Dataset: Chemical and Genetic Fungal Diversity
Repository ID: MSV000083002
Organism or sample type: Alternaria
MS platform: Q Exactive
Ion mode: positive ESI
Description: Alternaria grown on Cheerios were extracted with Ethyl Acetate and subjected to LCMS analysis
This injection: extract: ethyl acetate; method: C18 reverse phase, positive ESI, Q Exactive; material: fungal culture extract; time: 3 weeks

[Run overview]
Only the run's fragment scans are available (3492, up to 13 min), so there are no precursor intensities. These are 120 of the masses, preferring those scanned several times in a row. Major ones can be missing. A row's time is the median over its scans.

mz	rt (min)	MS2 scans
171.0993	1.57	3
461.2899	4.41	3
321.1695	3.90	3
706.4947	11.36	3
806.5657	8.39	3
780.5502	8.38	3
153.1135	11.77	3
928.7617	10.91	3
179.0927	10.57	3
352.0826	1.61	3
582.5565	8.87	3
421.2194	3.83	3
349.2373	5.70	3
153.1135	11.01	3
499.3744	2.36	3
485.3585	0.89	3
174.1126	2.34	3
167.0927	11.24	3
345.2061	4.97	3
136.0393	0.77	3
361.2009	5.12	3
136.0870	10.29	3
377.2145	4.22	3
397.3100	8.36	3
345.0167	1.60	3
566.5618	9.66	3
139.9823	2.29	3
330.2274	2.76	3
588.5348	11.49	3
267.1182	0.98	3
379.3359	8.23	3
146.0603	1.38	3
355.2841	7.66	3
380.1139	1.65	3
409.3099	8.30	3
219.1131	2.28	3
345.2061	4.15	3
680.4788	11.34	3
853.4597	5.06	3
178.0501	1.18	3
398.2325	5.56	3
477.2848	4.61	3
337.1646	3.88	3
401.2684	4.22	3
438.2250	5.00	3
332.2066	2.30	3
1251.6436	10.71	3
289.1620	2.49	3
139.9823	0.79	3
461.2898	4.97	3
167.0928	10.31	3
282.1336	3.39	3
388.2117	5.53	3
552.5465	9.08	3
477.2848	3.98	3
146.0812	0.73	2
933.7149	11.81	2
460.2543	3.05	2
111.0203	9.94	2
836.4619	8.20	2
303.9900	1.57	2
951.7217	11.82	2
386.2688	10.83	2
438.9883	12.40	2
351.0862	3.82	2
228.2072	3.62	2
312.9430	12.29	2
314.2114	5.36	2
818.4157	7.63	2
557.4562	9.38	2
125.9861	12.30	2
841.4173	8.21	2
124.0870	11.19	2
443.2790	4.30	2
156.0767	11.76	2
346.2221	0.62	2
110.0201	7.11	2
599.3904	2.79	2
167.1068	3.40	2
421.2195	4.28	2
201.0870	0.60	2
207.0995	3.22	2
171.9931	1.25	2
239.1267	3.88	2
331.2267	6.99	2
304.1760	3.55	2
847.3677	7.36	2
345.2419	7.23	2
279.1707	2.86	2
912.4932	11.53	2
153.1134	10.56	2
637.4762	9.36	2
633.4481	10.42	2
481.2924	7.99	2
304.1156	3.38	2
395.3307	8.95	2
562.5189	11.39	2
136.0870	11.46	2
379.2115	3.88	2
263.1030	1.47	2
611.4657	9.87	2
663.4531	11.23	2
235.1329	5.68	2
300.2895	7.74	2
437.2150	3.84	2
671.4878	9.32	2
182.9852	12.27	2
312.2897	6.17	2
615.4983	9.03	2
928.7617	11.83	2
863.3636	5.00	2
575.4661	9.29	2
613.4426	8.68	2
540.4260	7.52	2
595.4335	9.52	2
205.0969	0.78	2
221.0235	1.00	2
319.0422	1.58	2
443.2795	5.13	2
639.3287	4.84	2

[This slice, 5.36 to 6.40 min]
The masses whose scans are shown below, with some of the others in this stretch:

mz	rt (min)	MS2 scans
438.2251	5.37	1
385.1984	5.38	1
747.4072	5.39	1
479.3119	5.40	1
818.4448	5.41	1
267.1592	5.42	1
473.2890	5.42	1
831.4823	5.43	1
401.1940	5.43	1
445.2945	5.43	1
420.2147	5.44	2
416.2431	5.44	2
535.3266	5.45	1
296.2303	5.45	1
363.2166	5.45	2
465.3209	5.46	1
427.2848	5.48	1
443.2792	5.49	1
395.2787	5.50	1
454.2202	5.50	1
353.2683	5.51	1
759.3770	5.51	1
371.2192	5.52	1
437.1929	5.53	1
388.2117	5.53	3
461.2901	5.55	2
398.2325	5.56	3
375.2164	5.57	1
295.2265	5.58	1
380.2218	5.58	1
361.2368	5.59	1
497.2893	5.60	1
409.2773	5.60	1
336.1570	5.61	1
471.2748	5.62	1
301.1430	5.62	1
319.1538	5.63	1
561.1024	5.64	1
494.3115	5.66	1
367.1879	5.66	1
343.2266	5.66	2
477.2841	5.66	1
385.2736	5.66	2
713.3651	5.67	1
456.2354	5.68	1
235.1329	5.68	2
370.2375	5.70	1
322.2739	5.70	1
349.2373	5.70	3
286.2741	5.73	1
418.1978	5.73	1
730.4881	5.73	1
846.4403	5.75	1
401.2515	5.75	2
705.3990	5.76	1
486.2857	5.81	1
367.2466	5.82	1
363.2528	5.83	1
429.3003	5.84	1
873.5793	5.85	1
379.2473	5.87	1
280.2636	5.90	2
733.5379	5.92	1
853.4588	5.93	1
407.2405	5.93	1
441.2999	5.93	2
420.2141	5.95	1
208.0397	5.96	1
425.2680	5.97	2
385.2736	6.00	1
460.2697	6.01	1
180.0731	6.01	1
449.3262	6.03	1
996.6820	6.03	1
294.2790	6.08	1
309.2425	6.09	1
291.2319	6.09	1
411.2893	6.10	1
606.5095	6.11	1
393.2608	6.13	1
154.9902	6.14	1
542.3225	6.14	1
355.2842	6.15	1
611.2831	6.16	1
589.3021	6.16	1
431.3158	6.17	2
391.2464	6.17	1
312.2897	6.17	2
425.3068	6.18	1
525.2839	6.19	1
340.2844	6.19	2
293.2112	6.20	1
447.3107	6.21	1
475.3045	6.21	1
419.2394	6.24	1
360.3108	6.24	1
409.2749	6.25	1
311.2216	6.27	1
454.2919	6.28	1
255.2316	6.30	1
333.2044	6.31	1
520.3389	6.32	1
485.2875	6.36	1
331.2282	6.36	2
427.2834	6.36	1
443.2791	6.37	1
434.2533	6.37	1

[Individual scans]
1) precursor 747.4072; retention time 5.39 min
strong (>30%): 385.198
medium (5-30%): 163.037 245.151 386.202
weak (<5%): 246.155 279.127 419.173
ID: The ion is C42H60NaO10+. Estimated probability 0.97.
Peaks:
  385.198 = C21H30NaO5+
  245.151 = C14H22NaO2+
  163.037 = C7H8NaO3+

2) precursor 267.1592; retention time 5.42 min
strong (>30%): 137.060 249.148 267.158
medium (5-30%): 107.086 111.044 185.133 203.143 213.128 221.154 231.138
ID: The ion is C15H23O4+. Estimated probability 1.00.
Peaks:
  267.158 = C15H23O4+ precursor
  249.148 = C15H21O3+ (loss of H2O)
  231.138 = C15H19O2+ (loss of 2 H2O)
  221.154 = C14H21O2+ (loss of CH2O2)
  213.128 = C15H17O+ (loss of 3 H2O)
  203.143 = C14H19O+ (loss of CH2O2 + H2O)
  185.133 = C14H17+
  137.060 = C8H9O2+ (loss of C7H14O2)
  111.044 = C6H7O2+ (loss of C9H16O2)
  107.086 = C8H11+ (loss of C7H12O4)

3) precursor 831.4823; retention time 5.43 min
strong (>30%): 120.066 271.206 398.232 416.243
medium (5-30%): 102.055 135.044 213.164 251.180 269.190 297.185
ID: The ion at 416.243 would be the monomer if this is a proton-bound dimer. Fragments with one fitting formula: 120.066 C4H10NO3+, 102.055 C4H8NO2+. Formula: undetermined. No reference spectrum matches.

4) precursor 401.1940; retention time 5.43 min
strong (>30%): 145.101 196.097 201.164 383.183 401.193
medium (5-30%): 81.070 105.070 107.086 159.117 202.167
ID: Likely formula C21H30O6 ([M+Na]+, ion C21H30NaO6+). Estimated probability 0.91.
Candidates for C21H30O6 [M+Na]+, with the chance of each:
  6-beta-Hydroxycortisol, CC12CCC(=O)C=C1C(O)CC1C2C(O)CC2(C)C1CCC2(O)C(=O)CO, p=0.08
  18-hydroxycortisol, CC12CCC(=O)C=C1CCC1C2C(O)CC2(CO)C1CCC2(O)C(=O)CO, p=0.05
  not listed, p=0.87
Peaks:
  401.193 = C21H30NaO6+ precursor
  383.183 = C21H28NaO5+ (loss of H2O)
  201.164 = C15H21+
  159.117 = C12H15+
  145.101 = C11H13+
  107.086 = C8H11+
  105.070 = C8H9+
  81.070 = C6H9+

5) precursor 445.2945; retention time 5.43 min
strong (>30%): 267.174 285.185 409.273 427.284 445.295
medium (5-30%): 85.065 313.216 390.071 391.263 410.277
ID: The ion is C27H41O5+. Estimated probability 1.00.
Peaks:
  445.295 = C27H41O5+ precursor
  427.284 = C27H39O4+ (loss of H2O)
  409.273 = C27H37O3+ (loss of 2 H2O)
  391.263 = C27H35O2+ (loss of 3 H2O)
  313.216 = C21H29O2+ (loss of C6H12O3)
  285.185 = C19H25O2+ (loss of C8H16O3)
  267.174 = C19H23O+ (loss of C8H18O4)
  85.065 = C5H9O+

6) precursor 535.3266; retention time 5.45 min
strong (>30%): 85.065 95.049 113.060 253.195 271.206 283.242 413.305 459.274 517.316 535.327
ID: The ion is C30H47O8+. Estimated probability 0.99.
Peaks:
  535.327 = C30H47O8+ precursor
  517.316 = C30H45O7+ (loss of H2O)
  459.274 = C27H39O6+ (loss of C3H8O2)
  413.305 = C27H41O3+ (loss of C3H6O5)
  283.242 = C21H31+
  271.206 = C19H27O+
  253.195 = C19H25+
  113.060 = C6H9O2+
  95.049 = C6H7O+
  85.065 = C5H9O+

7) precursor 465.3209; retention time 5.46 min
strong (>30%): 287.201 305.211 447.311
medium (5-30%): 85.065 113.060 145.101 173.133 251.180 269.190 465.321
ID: The ion is C27H45O6+. Estimated probability 1.00.
Peaks:
  465.321 = C27H45O6+ precursor
  447.311 = C27H43O5+ (loss of H2O)
  305.211 = C19H29O3+ (loss of C8H16O3)
  287.201 = C19H27O2+ (loss of C8H18O4)
  251.180 = C19H23+
  173.133 = C13H17+
  145.101 = C11H13+
  113.060 = C6H9O2+
  85.065 = C5H9O+

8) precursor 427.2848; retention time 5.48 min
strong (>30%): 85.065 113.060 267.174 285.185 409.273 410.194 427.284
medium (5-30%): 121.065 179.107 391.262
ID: The ion is C27H39O4+. Estimated probability 0.99.
Peaks:
  427.284 = C27H39O4+ precursor
  409.273 = C27H37O3+ (loss of H2O)
  391.262 = C27H35O2+ (loss of 2 H2O)
  285.185 = C19H25O2+ (loss of C8H14O2)
  267.174 = C19H23O+ (loss of C8H16O3)
  179.107 = C11H15O2+
  121.065 = C8H9O+
  113.060 = C6H9O2+
  85.065 = C5H9O+

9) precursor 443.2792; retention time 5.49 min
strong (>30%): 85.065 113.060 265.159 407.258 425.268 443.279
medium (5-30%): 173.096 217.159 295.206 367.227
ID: The ion is C27H39O5+. Estimated probability 1.00.
Peaks:
  443.279 = C27H39O5+ precursor
  425.268 = C27H37O4+ (loss of H2O)
  407.258 = C27H35O3+ (loss of 2 H2O)
  367.227 = C24H31O3+ (loss of C3H8O2)
  295.206 = C21H27O+ (loss of C6H12O4)
  265.159 = C19H21O+ (loss of C8H18O4)
  217.159 = C15H21O+
  173.096 = C12H13O+
  113.060 = C6H9O2+
  85.065 = C5H9O+

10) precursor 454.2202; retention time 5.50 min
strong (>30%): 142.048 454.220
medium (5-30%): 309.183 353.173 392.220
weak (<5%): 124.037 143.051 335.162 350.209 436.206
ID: Likely formula C24H33NO6 ([M+Na]+, ion C24H33NNaO6+). Estimated probability 0.99.
Peaks:
  454.220 = C24H33NNaO6+ precursor
  392.220 = C23H31NNaO3+ (loss of CH2O3)
  353.173 = C20H26NaO4+ (loss of C4H7NO2)
  309.183 = C19H26NaO2+ (loss of C5H7NO4)
  142.048 = C4H9NNaO3+

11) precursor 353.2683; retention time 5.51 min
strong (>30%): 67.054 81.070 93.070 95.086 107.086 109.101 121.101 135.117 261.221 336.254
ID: Lipid MG 18:3 (C21H36O4, [M+H]+); chains and positions are not fixed. Estimated probability 0.92.
Peaks:
  261.221 = C18H29O+ (loss of C3H8O3)
  135.117 = C10H15+
  109.101 = C8H13+
  107.086 = C8H11+
  95.086 = C7H11+
  93.070 = C7H9+
  81.070 = C6H9+
  67.054 = C5H7+

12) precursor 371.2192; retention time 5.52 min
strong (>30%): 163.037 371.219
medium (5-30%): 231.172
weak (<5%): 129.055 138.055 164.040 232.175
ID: Likely formula C21H32O4 ([M+Na]+, ion C21H32NaO4+). Estimated probability 0.91.
Candidates for C21H32O4 [M+Na]+, with the chance of each:
  ACTG toxin B, CC(C)=CCC=C(C)C1CCC(C)(O)C1CC1=C(O)CCC(O)C1=O, p=0.06
  CC(C)=CCCC(C)C1(O)CCC2(C)OC3=C(CC21)C(=O)C(O)CC3, p=0.06
  Tricycloalternarene I, CC(C)=CCCC(C)(O)C1CCC2(C)OC3=C(CC12)C(=O)C(O)CC3, p=0.04
  not listed, p=0.84
Peaks:
  371.219 = C21H32NaO4+ precursor
  231.172 = C14H24NaO+ (loss of C7H8O3)
  163.037 = C7H8NaO3+

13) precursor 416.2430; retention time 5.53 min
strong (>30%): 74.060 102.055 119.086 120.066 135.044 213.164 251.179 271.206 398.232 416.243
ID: The ion is C24H34NO5+. Estimated probability 0.99.
Peaks:
  416.243 = C24H34NO5+ precursor
  398.232 = C24H32NO4+ (loss of H2O)
  271.206 = C19H27O+ (loss of C5H7NO4)
  251.179 = C19H23+ (loss of C5H11NO5)
  213.164 = C16H21+
  135.044 = C8H7O2+
  120.066 = C4H10NO3+
  119.086 = C9H11+
  102.055 = C4H8NO2+
  74.060 = C3H8NO+

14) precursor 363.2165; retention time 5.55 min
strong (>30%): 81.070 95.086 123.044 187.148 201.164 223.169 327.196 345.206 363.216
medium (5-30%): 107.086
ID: Likely formula C21H30O5 ([M+H]+, ion C21H31O5+). Estimated probability 0.95. Likely class: Prenol lipids.
Candidates for C21H30O5 [M+H]+, with the chance of each:
  Tricycloalternarene K, CC(CCCC(C)C1=CCC2(C)OC3=C(CC12)C(=O)CCC3O)C(=O)O, p=0.08
  CC(CCCC(C)C1=CCC2(C)OC3=C(CC12)C(=O)C(O)CC3)C(=O)O, p=0.04
  CC(C=O)=CCCC(C)C1=CCC(C)(O)C1CC1=C(O)CCC(O)C1=O, p=0.03
  not listed, p=0.85
Peaks:
  363.216 = C21H31O5+ precursor
  345.206 = C21H29O4+ (loss of H2O)
  327.196 = C21H27O3+ (loss of 2 H2O)
  223.169 = C14H23O2+ (loss of C7H8O3)
  201.164 = C15H21+ (loss of C6H10O5)
  187.148 = C14H19+ (loss of C7H12O5)
  123.044 = C7H7O2+
  107.086 = C8H11+
  95.086 = C7H11+
  81.070 = C6H9+

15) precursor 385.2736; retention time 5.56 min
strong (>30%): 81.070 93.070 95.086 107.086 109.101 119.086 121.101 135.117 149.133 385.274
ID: The ion is C25H37O3+. Estimated probability 1.00.
Peaks:
  385.274 = C25H37O3+ precursor
  149.133 = C11H17+
  135.117 = C10H15+
  119.086 = C9H11+
  109.101 = C8H13+
  107.086 = C8H11+
  95.086 = C7H11+
  93.070 = C7H9+
  81.070 = C6H9+

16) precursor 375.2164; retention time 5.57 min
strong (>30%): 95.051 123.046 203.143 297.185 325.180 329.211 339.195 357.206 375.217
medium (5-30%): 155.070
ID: Likely formula C22H30O5 ([M+H]+, ion C22H31O5+). Estimated probability 0.98.
Peaks:
  375.217 = C22H31O5+ precursor
  357.206 = C22H29O4+ (loss of H2O)
  339.195 = C22H27O3+ (loss of 2 H2O)
  329.211 = C21H29O3+ (loss of CH2O2)
  325.180 = C21H25O3+
  297.185 = C20H25O2+ (loss of C2H6O3)
  203.143 = C14H19O+ (loss of C8H12O4)
  155.070 = C8H11O3+

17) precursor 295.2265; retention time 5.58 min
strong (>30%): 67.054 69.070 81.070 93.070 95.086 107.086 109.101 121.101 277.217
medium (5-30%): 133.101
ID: The ion is C18H31O3+. Estimated probability 1.00.
Peaks:
  277.217 = C18H29O2+ (loss of H2O)
  133.101 = C10H13+ (loss of C8H18O3)
  109.101 = C8H13+ (loss of C10H18O3)
  107.086 = C8H11+ (loss of C10H20O3)
  95.086 = C7H11+
  93.070 = C7H9+
  81.070 = C6H9+
  69.070 = C5H9+
  67.054 = C5H7+

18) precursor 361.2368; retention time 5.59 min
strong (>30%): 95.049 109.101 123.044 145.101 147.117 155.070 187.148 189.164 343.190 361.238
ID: The ion is C22H33O4+. Estimated probability 1.00.
Peaks:
  361.238 = C22H33O4+ precursor
  189.164 = C14H21+ (loss of C8H12O4)
  187.148 = C14H19+ (loss of C8H14O4)
  155.070 = C8H11O3+
  147.117 = C11H15+
  145.101 = C11H13+
  123.044 = C7H7O2+
  109.101 = C8H13+
  95.049 = C6H7O+

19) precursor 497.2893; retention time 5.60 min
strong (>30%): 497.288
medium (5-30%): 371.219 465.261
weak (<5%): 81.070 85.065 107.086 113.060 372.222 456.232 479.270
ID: Likely formula C28H42O6 ([M+Na]+, ion C28H42NaO6+). Estimated probability 0.94.
Peaks:
  497.288 = C28H42NaO6+ precursor
  465.261 = C27H38NaO5+ (loss of CH4O)
  371.219 = C21H32NaO4+ (loss of C7H10O2)
  113.060 = C6H9O2+
  107.086 = C8H11+
  85.065 = C5H9O+
  81.070 = C6H9+

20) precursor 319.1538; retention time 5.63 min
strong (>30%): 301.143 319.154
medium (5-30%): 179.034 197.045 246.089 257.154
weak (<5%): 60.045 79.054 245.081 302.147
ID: Likely formula C18H22O5 ([M+H]+, ion C18H23O5+). Estimated probability 0.94.
Peaks:
  319.154 = C18H23O5+ precursor
  301.143 = C18H21O4+ (loss of H2O)
  257.154 = C17H21O2+ (loss of CH2O3)
  246.089 = C14H14O4+•
  245.081 = C14H13O4+ (loss of C4H10O)
  197.045 = C9H9O5+ (loss of C9H14)
  179.034 = C9H7O4+ (loss of C9H16O)
  79.054 = C6H7+

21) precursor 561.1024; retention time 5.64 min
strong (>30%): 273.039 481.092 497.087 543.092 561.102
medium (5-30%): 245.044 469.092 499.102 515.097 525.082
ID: Likely formula C29H20O12 ([M+H]+, ion C29H21O12+). Estimated probability 0.98.
Candidates for C29H20O12 [M+H]+, with the chance of each:
  Alternarlactone B, COc1cc(O)c2c(c1)C1=CC(=O)C3(O)Oc4c(O)cc5oc(=O)c6c(O)cc(OC)cc6c5c4C3C1(C)OC2=O, p=0.13
  Verrulactone E, COc1cc(O)c2c(c1)C1=CC(=O)C3(O)c4c(OC)cc(O)c5c(=O)oc6cc(O)c(O)c(c6c45)C3C1(C)OC2=O, p=0.10
  not listed, p=0.77
Peaks:
  561.102 = C29H21O12+ precursor
  543.092 = C29H19O11+ (loss of H2O)
  525.082 = C29H17O10+ (loss of 2 H2O)
  515.097 = C28H19O10+ (loss of CH2O2)
  499.102 = C28H19O9+ (loss of CH2O3)
  497.087 = C28H17O9+ (loss of CH2O2 + H2O)
  481.092 = C28H17O8+ (loss of CH4O4)
  469.092 = C27H17O8+ (loss of C2H4O4)
  273.039 = C14H9O6+
  245.044 = C13H9O5+

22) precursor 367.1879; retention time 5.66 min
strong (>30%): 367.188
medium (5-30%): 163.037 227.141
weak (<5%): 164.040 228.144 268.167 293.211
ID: Likely formula C21H28O4 ([M+Na]+, ion C21H28NaO4+). Estimated probability 0.90.
Candidates for C21H28O4 [M+Na]+, with the chance of each:
  CC1CC(=O)C2=C(O1)OC1(C)CCC3C(C)(C)C=CC(=O)C3(C)C1C2, p=0.16
  CC1CC2=C(CC3C(C)(CCC4C(C)(C)C=CC(=O)C43C)O2)C(=O)O1, p=0.09
  CC(C=O)=CCCC(C)C1=CCC2(C)OC3=C(CC12)C(=O)CCC3O, p=0.05
  not listed, p=0.70
Peaks:
  367.188 = C21H28NaO4+ precursor
  227.141 = C14H20NaO+ (loss of C7H8O3)
  163.037 = C7H8NaO3+

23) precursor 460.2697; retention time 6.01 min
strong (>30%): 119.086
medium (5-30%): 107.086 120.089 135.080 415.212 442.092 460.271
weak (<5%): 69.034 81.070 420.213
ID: Tentative composition C26H38NO6+. This scan alone may not settle the call. Estimated probability 0.73.
Peaks:
  460.271 = C26H38NO6+ precursor
  415.212 = C24H31O6+ (loss of C2H7N)
  135.080 = C9H11O+
  119.086 = C9H11+
  107.086 = C8H11+
  69.034 = C4H5O+

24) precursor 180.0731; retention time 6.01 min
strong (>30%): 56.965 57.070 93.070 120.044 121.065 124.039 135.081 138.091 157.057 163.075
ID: Fragments with one fitting formula: 57.070 C4H9+. Formula: undetermined. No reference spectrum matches.

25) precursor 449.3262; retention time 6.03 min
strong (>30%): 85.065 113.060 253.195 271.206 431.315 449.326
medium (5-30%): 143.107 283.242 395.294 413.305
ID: Tentative composition C27H45O5+. Estimated probability 0.59.
Peaks:
  449.326 = C27H45O5+ precursor
  431.315 = C27H43O4+ (loss of H2O)
  413.305 = C27H41O3+ (loss of 2 H2O)
  395.294 = C27H39O2+ (loss of 3 H2O)
  283.242 = C21H31+ (loss of C6H14O5)
  271.206 = C19H27O+ (loss of C8H18O4)
  143.107 = C8H15O2+
  113.060 = C6H9O2+
  85.065 = C5H9O+

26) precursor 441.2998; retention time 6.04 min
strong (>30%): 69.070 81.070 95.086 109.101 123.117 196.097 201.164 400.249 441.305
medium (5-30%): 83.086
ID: Candidate ion formulas, none certain: C28H41O4+, score 0.78. Assuming C28H41O4+: peaks explained: 201.164 C15H21+, 123.117 C9H15+, 109.101 C8H13+, 95.086 C7H11+, 83.086 C6H11+, 81.070 C6H9+, 69.070 C5H9+. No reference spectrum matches. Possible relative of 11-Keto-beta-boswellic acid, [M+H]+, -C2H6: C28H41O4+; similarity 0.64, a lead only.

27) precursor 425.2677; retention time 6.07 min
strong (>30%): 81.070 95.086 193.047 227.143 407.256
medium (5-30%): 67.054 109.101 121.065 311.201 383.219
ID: Tentative composition C27H37O4+. May be an in-source fragment. Estimated probability 0.70.
Peaks:
  311.201 = C21H27O2+ (loss of C6H10O2)
  227.143 = C16H19O+ (loss of C11H18O3)
  121.065 = C8H9O+
  109.101 = C8H13+
  95.086 = C7H11+
  81.070 = C6H9+
  67.054 = C5H7+

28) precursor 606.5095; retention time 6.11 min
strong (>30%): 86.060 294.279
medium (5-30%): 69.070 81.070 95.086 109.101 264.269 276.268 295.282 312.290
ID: Candidate ion formulas, none certain: C37H68NO5+, score 0.90. Assuming C37H68NO5+: peaks explained: 312.290 C19H38NO2+, 294.279 C19H36NO+, 276.268 C19H34N+, 264.269 C18H34N+, 109.101 C8H13+, 95.086 C7H11+, 81.070 C6H9+, 69.070 C5H9+. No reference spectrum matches.

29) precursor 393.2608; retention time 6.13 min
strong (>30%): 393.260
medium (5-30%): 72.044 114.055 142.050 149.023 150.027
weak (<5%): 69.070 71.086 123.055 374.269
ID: Tentative composition C21H38NaO5+. This scan alone may not settle the call.

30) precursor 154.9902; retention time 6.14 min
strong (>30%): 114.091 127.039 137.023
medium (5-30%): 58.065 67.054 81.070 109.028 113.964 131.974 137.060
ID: Probably not a sample metabolite as such: iron adduct ion, FeC4H7N2O+. This scan alone may not settle the call. Estimated probability 0.91.

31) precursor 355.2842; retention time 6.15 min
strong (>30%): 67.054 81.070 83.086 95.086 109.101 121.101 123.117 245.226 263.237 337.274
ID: Likely formula C21H38O4 ([M+H]+, ion C21H39O4+). Estimated probability 0.97.
Peaks:
  337.274 = C21H37O3+ (loss of H2O)
  263.237 = C18H31O+ (loss of C3H8O3)
  245.226 = C18H29+
  123.117 = C9H15+
  109.101 = C8H13+
  95.086 = C7H11+
  83.086 = C6H11+
  81.070 = C6H9+
  67.054 = C5H7+

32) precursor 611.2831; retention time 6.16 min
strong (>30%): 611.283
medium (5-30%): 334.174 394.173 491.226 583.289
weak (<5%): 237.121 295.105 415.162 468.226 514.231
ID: Tentative composition C33H40N4NaO6+. Estimated probability 0.58.
Candidates for C33H40N4O6 [M+Na]+, with the chance of each:
  CC(C)C1NC(=O)C2CCCN2C(=O)C(Cc2ccccc2)NC(=O)C(Cc2ccccc2)OC(=O)C2CCCN2C1=O (in silico), p=0.13
  not listed, p=0.87
Peaks:
  611.283 = C33H40N4NaO6+ precursor
  583.289 = C32H40N4NaO5+ (loss of CO)
  514.231 = C28H33N3NaO5+ (loss of C5H7NO)
  491.226 = C25H32N4NaO5+ (loss of C8H8O)
  468.226 = C27H31N3NaO3+ (loss of C6H9NO3)
  394.173 = C20H25N3NaO4+
  334.174 = C15H25N3NaO4+
  295.105 = C15H16N2NaO3+
  237.121 = C10H18N2NaO3+

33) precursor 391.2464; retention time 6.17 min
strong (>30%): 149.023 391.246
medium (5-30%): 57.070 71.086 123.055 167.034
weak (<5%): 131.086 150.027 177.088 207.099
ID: Tentative composition C23H35O5+. This scan alone may not settle the call. Estimated probability 0.66.
Peaks:
  391.246 = C23H35O5+ precursor
  167.034 = C8H7O4+
  149.023 = C8H5O3+
  131.086 = C10H11+
  71.086 = C5H11+
  57.070 = C4H9+

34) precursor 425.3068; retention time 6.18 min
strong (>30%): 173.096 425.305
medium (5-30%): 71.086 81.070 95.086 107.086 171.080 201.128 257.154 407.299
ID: Tentative composition C28H41O3+. Estimated probability 0.59.
Peaks:
  425.305 = C28H41O3+ precursor
  257.154 = C17H21O2+ (loss of C11H20O)
  201.128 = C14H17O+
  173.096 = C12H13O+
  171.080 = C12H11O+
  107.086 = C8H11+
  95.086 = C7H11+
  81.070 = C6H9+
  71.086 = C5H11+

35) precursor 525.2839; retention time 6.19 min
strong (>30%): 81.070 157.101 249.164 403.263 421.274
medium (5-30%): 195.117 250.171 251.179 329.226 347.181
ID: Candidate ion formulas, none certain: C31H41O7+, score 0.77; C23H45N2O9S+, score 0.12. Assuming C31H41O7+: fragments: 421.274 C28H37O3+, 403.263 C28H35O2+, 329.226 C25H29+, 251.179 C19H23+, 249.164 C19H21+, 195.117 C15H15+, 157.101 C12H13+, 81.070 C6H9+. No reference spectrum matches.

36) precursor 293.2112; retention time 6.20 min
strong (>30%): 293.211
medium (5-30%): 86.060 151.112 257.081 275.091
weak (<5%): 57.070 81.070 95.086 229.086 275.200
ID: The ion is C18H29O3+. Estimated probability 0.99.
Peaks:
  293.211 = C18H29O3+ precursor
  275.200 = C18H27O2+ (loss of H2O)
  151.112 = C10H15O+ (loss of C8H14O2)
  95.086 = C7H11+ (loss of C11H18O3)
  81.070 = C6H9+
  57.070 = C4H9+

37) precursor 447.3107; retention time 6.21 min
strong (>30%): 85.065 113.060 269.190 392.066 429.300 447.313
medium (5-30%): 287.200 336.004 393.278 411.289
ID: The ion is C27H43O5+. Estimated probability 1.00.
Peaks:
  447.313 = C27H43O5+ precursor
  429.300 = C27H41O4+ (loss of H2O)
  411.289 = C27H39O3+ (loss of 2 H2O)
  393.278 = C27H37O2+ (loss of 3 H2O)
  287.200 = C19H27O2+ (loss of C8H16O3)
  269.190 = C19H25O+ (loss of C8H18O4)
  113.060 = C6H9O2+
  85.065 = C5H9O+

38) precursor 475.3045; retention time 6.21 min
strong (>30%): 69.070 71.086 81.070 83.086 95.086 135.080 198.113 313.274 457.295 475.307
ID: The ion is C28H43O6+. This scan alone may not settle the call. Estimated probability 0.90.
Peaks:
  475.307 = C28H43O6+ precursor
  457.295 = C28H41O5+ (loss of H2O)
  313.274 = C19H37O3+ (loss of C9H6O3)
  135.080 = C9H11O+
  95.086 = C7H11+
  83.086 = C6H11+
  81.070 = C6H9+
  71.086 = C5H11+
  69.070 = C5H9+

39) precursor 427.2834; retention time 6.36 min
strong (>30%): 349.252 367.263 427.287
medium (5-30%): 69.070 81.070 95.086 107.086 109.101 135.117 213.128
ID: Level 3: related to the [M+H-H2O]+ ion of terpestacin, CC1=CCC2(C)C(=O)C(O)=C(C(C)CO)C2CC=C(C)C(O)CCC(C)=CCC1, with +C2H2O (+42.0106 Da). Ion formula C27H39O4+. The scaffold is a hypothesis.
Peaks:
  427.287 = C27H39O4+ precursor
  367.263 = C25H35O2+ (loss of C2H4O2)
  349.252 = C25H33O+ (loss of C2H6O3)
  213.128 = C15H17O+
  135.117 = C10H15+
  109.101 = C8H13+
  107.086 = C8H11+
  95.086 = C7H11+
  81.070 = C6H9+

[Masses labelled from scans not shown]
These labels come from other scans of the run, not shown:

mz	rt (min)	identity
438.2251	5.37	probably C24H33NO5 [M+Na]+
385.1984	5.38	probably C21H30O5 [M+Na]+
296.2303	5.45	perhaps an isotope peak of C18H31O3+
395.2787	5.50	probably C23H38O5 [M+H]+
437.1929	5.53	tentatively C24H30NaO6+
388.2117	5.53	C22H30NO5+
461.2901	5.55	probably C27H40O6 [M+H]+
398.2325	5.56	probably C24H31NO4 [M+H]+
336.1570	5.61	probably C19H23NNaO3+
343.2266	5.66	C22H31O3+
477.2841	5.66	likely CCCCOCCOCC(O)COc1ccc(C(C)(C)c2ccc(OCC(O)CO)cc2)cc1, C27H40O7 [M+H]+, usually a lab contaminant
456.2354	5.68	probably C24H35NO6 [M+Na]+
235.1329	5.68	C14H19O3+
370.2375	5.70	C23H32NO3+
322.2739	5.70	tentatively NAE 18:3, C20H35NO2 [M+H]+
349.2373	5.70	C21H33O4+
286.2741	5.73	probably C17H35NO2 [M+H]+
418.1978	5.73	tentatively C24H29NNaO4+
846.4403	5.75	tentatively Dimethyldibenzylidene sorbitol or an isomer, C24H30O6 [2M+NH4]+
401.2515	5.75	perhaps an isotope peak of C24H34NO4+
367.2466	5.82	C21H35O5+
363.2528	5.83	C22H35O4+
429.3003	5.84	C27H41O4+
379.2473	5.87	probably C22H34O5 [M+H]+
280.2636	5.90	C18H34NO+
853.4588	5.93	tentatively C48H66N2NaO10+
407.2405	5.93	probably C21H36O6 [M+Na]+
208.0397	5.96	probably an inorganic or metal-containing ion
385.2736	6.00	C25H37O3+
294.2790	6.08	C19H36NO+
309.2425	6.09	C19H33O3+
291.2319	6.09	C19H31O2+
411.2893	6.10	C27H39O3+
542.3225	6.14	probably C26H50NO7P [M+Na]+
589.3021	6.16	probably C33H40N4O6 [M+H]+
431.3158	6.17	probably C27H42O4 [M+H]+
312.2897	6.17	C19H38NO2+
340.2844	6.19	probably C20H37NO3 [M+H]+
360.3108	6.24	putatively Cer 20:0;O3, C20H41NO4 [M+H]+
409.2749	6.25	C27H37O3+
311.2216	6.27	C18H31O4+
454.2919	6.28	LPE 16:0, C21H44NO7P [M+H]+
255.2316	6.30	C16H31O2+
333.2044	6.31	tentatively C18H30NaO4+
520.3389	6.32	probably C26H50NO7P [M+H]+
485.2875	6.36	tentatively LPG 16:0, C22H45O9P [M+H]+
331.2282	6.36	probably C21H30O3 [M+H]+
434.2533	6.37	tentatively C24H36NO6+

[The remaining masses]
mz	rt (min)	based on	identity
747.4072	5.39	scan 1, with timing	probably [2M+Na]+ of the molecule that gives 385.1984 (C21H30O5)
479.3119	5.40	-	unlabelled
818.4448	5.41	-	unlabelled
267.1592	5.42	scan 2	C15H23O4+
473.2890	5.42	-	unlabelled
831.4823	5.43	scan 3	unlabelled
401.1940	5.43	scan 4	probably C21H30O6 [M+Na]+
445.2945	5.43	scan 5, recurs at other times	C27H41O5+ (perhaps background, or a peak's tail)
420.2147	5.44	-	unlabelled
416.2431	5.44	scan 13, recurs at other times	C24H34NO5+ (perhaps background, or a peak's tail)
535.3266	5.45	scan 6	C30H47O8+
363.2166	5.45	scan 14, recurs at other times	probably C21H30O5 [M+H]+ (perhaps background, or a peak's tail)
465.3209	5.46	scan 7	C27H45O6+
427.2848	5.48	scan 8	C27H39O4+
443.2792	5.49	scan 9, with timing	probably [M+H-H2O]+ of the molecule that gives 461.2901 (C27H40O6)
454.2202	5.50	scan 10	probably C24H33NO6 [M+Na]+
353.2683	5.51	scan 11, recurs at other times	MG 18:3, C21H36O4 [M+H]+ (perhaps background, or a peak's tail)
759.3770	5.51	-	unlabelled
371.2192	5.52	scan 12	probably C21H32O4 [M+Na]+
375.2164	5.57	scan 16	probably C22H30O5 [M+H]+
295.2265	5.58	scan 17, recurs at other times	C18H31O3+ (perhaps background, or a peak's tail)
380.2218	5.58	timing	probably [M+H-H2O]+ of the molecule that gives 398.2325 (C24H31NO4)
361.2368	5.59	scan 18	C22H33O4+
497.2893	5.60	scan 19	probably C28H42O6 [M+Na]+
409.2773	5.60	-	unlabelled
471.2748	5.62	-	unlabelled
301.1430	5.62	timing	probably [M+H-H2O]+ of the molecule that gives 319.1538 (C18H22O5)
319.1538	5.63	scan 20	probably C18H22O5 [M+H]+
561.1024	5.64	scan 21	probably C29H20O12 [M+H]+
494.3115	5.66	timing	probably [M+NH4]+ of the molecule that gives 477.2841 (C27H40O7), usually a lab contaminant
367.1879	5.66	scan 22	probably C21H28O4 [M+Na]+
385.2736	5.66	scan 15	C25H37O3+
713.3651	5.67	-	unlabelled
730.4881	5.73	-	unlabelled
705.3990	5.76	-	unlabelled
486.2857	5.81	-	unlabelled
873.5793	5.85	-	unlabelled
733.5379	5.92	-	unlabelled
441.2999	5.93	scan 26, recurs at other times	unlabelled (perhaps background, or a peak's tail)
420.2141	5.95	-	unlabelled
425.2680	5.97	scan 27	tentatively C27H37O4+
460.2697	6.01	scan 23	tentatively C26H38NO6+
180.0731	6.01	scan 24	unlabelled
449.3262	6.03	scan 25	tentatively C27H45O5+
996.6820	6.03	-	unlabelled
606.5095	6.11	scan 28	unlabelled
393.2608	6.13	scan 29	tentatively C21H38NaO5+
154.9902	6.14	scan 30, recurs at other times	probably an iron adduct ion (perhaps background, or a peak's tail)
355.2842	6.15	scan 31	probably C21H38O4 [M+H]+
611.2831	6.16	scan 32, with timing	probably [M+Na]+ of the molecule that gives 589.3021 (C33H40N4O6)
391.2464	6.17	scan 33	tentatively C23H35O5+
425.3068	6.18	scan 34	tentatively C28H41O3+
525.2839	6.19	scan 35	unlabelled
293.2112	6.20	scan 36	C18H29O3+
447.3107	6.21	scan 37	C27H43O5+
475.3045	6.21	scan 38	probably C28H43O6+
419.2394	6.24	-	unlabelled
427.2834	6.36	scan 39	C27H39O4+
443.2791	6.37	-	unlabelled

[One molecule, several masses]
- At 5.38 min, 2 masses probably come from one molecule, C21H30O5: 385.1984 [M+Na]+ and 747.4072 [2M+Na]+.
- At 5.55 min, 2 masses probably come from one molecule, C27H40O6: 461.2901 [M+H]+ and 443.2792 [M+H-H2O]+.
- At 5.56 min, 2 masses probably come from one molecule, C24H31NO4: 398.2325 [M+H]+ and 380.2218 [M+H-H2O]+.
- At 5.63 min, 2 masses probably come from one molecule, C18H22O5: 319.1538 [M+H]+ and 301.1430 [M+H-H2O]+.
- At 5.66 min, 2 masses probably come from one molecule, likely CCCCOCCOCC(O)COc1ccc(C(C)(C)c2ccc(OCC(O)CO)cc2)cc1 (C27H40O7), usually a lab contaminant: 477.2841 [M+H]+ and 494.3115 [M+NH4]+.
- At 6.16 min, 2 masses probably come from one molecule, C33H40N4O6: 589.3021 [M+H]+ and 611.2831 [M+Na]+.